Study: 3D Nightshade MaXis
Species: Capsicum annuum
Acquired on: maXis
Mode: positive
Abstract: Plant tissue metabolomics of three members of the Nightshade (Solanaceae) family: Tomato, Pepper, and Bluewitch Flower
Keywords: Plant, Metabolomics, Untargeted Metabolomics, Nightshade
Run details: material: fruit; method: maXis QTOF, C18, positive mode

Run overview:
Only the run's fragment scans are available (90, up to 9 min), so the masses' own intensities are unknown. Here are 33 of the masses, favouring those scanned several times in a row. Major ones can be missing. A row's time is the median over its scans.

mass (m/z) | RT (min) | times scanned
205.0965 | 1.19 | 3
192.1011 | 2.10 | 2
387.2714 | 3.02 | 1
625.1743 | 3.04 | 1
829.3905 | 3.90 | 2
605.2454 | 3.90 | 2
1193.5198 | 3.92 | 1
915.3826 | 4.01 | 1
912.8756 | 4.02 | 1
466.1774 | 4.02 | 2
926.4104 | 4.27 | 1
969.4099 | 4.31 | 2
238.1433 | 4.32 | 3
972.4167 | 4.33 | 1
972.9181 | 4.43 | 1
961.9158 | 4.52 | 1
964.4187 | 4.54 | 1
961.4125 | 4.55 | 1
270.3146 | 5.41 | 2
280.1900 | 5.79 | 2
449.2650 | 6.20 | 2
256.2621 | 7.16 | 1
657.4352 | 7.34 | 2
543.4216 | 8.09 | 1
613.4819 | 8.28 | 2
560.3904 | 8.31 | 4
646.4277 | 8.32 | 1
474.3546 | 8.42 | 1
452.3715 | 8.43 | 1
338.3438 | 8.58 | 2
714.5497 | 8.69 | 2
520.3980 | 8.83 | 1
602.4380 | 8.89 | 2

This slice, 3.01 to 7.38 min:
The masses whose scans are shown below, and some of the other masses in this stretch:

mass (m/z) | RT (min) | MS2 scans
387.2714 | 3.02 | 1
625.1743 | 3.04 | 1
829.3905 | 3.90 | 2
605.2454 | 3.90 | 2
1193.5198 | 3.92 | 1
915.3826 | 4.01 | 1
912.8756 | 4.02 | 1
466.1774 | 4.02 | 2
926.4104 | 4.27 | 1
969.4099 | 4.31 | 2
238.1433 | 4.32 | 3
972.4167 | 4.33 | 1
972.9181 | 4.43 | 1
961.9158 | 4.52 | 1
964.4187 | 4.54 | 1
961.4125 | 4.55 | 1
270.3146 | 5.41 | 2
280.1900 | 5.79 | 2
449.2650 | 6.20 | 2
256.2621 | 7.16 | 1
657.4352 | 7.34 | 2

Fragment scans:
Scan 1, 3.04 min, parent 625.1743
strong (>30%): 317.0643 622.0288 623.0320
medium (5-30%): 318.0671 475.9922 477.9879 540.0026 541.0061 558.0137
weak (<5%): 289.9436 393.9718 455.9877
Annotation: Ion formula C28H33O16+; adduct and structure open. Much of the strong signal is not assigned to this ion.

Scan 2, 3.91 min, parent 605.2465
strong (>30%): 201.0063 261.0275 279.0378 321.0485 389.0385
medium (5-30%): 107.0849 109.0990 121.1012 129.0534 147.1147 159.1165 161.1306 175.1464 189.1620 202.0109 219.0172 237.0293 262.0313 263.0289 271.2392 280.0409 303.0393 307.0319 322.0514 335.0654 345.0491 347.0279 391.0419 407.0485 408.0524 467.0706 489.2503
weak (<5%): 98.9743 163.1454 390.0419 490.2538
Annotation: Low-mass fragments fit 159.1165 C12H15+, 121.1012 C9H13+. No confident formula. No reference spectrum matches.

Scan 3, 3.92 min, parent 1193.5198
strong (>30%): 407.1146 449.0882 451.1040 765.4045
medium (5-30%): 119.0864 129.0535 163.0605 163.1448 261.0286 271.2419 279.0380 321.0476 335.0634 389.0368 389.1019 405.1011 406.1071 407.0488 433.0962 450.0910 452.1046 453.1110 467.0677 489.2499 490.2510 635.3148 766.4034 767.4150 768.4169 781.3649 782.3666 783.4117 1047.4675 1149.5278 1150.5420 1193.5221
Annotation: Ion C53H86NaO28+, likely [M+Na]+ of C53H86O28; structure open. Another ion of the same compound would help confirm this. Confidence 0.75.
Peaks: 119.0864 C9H11+; 129.0535 C6H9O3+; 163.0605 C6H11O5+; 271.2419 C20H31+; 321.0476 C11H13O11+; 335.0634 C12H15O11+; 1149.5278 C52H86NaO26+ loss of CO2; 1193.5221 C53H86NaO28+ (precursor)

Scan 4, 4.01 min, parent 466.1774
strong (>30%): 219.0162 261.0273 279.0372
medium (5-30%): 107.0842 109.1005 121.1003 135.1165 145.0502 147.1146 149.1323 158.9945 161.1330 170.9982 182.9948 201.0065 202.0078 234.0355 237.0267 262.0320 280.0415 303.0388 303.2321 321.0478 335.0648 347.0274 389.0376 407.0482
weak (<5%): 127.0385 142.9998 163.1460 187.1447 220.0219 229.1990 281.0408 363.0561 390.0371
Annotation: Low-mass fragments fit 161.1330 C12H17+, 149.1323 C11H17+, 135.1165 C10H15+. No confident formula. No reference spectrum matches.

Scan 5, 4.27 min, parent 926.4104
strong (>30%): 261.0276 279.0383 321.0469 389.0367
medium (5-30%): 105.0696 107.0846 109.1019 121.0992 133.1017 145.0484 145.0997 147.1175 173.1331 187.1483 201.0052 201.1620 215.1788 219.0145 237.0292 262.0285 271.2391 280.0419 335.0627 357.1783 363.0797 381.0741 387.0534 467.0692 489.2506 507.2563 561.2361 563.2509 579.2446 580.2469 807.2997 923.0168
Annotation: Low-mass fragments fit 173.1331 C13H17+, 147.1175 C11H15+, 133.1017 C10H13+, 109.1019 C8H13+, 105.0696 C8H9+. No confident formula. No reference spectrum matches.

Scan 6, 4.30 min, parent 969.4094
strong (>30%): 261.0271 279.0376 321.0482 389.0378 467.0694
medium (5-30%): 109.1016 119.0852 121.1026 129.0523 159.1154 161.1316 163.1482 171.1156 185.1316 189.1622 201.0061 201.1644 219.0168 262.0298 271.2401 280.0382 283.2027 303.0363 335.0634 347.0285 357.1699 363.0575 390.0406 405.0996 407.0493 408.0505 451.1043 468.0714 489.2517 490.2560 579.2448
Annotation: Low-mass fragments fit 163.1482 C12H19+, 119.0852 C9H11+, 109.1016 C8H13+. No confident formula. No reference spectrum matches.

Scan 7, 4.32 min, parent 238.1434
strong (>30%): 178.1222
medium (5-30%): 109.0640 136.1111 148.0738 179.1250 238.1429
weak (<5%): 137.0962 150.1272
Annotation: Ion C13H20NO3+, likely [M+H]+ of C13H19NO3; structure open. Confidence 0.86.
Peaks: 109.0640 C7H9O+; 136.1111 C9H14N+; 137.0962 C9H13O+; 178.1222 C11H16NO+ loss of C2H4O2; 238.1429 C13H20NO3+ (precursor)

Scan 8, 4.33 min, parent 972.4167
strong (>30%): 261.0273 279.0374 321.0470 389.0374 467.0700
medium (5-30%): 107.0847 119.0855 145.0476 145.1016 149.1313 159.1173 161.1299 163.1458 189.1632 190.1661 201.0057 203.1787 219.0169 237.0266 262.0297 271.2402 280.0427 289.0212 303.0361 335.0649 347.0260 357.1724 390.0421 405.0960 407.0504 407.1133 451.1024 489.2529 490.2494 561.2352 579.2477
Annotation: Low-mass fragments fit 159.1173 C12H15+, 145.1016 C11H13+, 119.0855 C9H11+. No confident formula. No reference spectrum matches.

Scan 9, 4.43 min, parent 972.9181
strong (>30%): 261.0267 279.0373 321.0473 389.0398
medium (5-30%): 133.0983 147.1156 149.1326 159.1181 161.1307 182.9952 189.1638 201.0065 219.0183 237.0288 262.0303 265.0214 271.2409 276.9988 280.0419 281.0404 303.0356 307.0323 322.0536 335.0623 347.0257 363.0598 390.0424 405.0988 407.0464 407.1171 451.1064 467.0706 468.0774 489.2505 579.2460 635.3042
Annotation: Low-mass fragments fit 149.1326 C11H17+. No confident formula. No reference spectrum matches.

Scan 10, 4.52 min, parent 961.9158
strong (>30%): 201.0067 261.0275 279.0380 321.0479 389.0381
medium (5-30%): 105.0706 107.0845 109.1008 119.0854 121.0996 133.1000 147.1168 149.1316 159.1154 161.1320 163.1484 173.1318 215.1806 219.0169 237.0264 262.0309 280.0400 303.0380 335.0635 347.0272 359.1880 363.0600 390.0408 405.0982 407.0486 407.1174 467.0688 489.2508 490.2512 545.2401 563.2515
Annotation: Low-mass fragments fit 163.1484 C12H19+, 147.1168 C11H15+, 119.0854 C9H11+, 109.1008 C8H13+, 105.0706 C8H9+. No confident formula. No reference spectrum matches.

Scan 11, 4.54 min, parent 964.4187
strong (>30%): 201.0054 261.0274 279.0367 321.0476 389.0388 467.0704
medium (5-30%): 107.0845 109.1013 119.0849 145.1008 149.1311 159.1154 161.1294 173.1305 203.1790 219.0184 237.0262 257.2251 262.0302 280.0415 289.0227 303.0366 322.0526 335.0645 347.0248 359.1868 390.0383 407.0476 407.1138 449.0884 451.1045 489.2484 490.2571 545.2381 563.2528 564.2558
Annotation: Low-mass fragments fit 145.1008 C11H13+, 109.1013 C8H13+. No confident formula. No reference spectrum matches.

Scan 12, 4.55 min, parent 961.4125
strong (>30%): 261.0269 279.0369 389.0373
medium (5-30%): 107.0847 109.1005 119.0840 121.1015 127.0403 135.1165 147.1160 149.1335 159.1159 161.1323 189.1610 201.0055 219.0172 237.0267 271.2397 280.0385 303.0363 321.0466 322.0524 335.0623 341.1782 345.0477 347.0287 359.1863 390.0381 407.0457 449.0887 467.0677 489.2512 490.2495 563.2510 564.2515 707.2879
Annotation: Low-mass fragments fit 161.1323 C12H17+, 149.1335 C11H17+, 135.1165 C10H15+, 121.1015 C9H13+. No confident formula. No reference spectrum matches.

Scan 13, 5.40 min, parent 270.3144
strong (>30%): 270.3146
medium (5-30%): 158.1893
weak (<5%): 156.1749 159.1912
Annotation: Likely Dimethyldioctylammonium, CCCCCCCC[N+](C)(C)CCCCCCCC (C18H40N, [M]+). Confidence 0.83.
Peaks: 156.1749 C10H22N+; 158.1893 C10H24N+; 270.3146 C18H40N+ (precursor)
Possible structures for C18H40N [M]+ (probability): Dimethyldioctylammonium, CCCCCCCC[N+](C)(C)CCCCCCCC (0.83); something else (0.17)

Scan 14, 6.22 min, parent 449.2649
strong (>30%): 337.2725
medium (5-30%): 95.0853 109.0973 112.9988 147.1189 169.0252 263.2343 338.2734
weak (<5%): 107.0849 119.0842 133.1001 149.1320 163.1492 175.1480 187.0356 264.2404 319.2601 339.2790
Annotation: [M+H]+ of C22H41O7P; a weak lead is CCCCCC=CCC=CCCCCCCCC(=O)OCC(O)COP(=O)(O)OC or something close to it. Confidence 0.59.
Peaks: 95.0853 C7H11+; 107.0849 C8H11+; 112.9988 CH6O4P+; 133.1001 C10H13+; 169.0252 C4H10O5P+; 175.1480 C13H19+; 337.2725 C21H37O3+

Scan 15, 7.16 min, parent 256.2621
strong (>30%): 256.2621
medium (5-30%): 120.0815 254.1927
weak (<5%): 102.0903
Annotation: Ion C16H34NO+, likely [M+H]+ of C16H33NO; structure open.

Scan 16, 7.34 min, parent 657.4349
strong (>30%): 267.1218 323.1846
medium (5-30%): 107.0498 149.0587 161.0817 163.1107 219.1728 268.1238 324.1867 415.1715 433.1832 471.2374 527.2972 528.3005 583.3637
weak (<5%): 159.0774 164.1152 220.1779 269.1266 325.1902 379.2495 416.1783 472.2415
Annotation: Tentatively CC(C)(C)c1cc(CCC(=O)OCC(CO)(CO)COC(=O)CCc2cc(C(C)(C)C)c(O)c(C(C)(C)C)c2)cc(C(C)(C)C)c1O (C39H60O8, [M+H]+). Confidence 0.65. Class: Benzene and substituted derivatives.
Peaks: 107.0498 C7H7O+; 149.0587 C9H9O2+; 161.0817 C7H13O4+; 163.1107 C11H15O+; 219.1728 C15H23O+; 267.1218 C14H19O5+; 323.1846 C18H27O5+; 415.1715 C23H27O7+; 433.1832 C23H29O8+; 471.2374 C27H35O7+; 527.2972 C31H43O7+; 583.3637 C35H51O7+ loss of C4H10O
Possible structures for C39H60O8 [M+H]+ (probability): CC(C)(C)c1cc(CCC(=O)OCC(CO)(CO)COC(=O)CCc2cc(C(C)(C)C)c(O)c(C(C)(C)C)c2)cc(C(C)(C)C)c1O (0.65); CC(C)(C)c1cc(CCC(=O)OCC(C)(COC(=O)CCc2cc(C(C)(C)C)c(O)c(C(C)(C)C)c2)C(O)O)cc(C(C)(C)C)c1O (0.07); something else (0.28)

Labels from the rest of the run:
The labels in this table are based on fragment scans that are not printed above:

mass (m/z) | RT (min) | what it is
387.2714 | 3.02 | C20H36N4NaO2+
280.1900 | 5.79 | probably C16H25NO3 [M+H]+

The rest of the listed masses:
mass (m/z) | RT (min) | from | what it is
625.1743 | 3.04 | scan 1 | probably C28H33O16+ (the spectrum may be mixed)
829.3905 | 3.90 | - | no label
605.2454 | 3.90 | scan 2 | no label
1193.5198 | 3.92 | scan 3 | probably C53H86O28 [M+Na]+
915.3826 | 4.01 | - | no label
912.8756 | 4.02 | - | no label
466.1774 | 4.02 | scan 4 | no label
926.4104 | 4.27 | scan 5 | no label
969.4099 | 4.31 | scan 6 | no label
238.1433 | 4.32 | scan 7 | probably C13H19NO3 [M+H]+
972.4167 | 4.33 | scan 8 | no label
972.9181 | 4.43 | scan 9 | no label
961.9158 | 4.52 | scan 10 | no label
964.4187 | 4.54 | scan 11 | no label
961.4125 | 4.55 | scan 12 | no label
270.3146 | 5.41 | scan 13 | likely Dimethyldioctylammonium, C18H40N [M]+, usually a lab contaminant
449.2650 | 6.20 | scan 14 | tentatively CCCCCC=CCC=CCCCCCCCC(=O)OCC(O)COP(=O)(O)OC or an isomer, C22H41O7P [M+H]+
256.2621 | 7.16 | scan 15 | probably C16H33NO [M+H]+
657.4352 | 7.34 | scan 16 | tentatively CC(C)(C)c1cc(CCC(=O)OCC(CO)(CO)COC(=O)CCc2cc(C(C)(C)C)c(O)c(C(C)(C)C)c2)cc(C(C)(C)C)c1O, C39H60O8 [M+H]+, usually a lab contaminant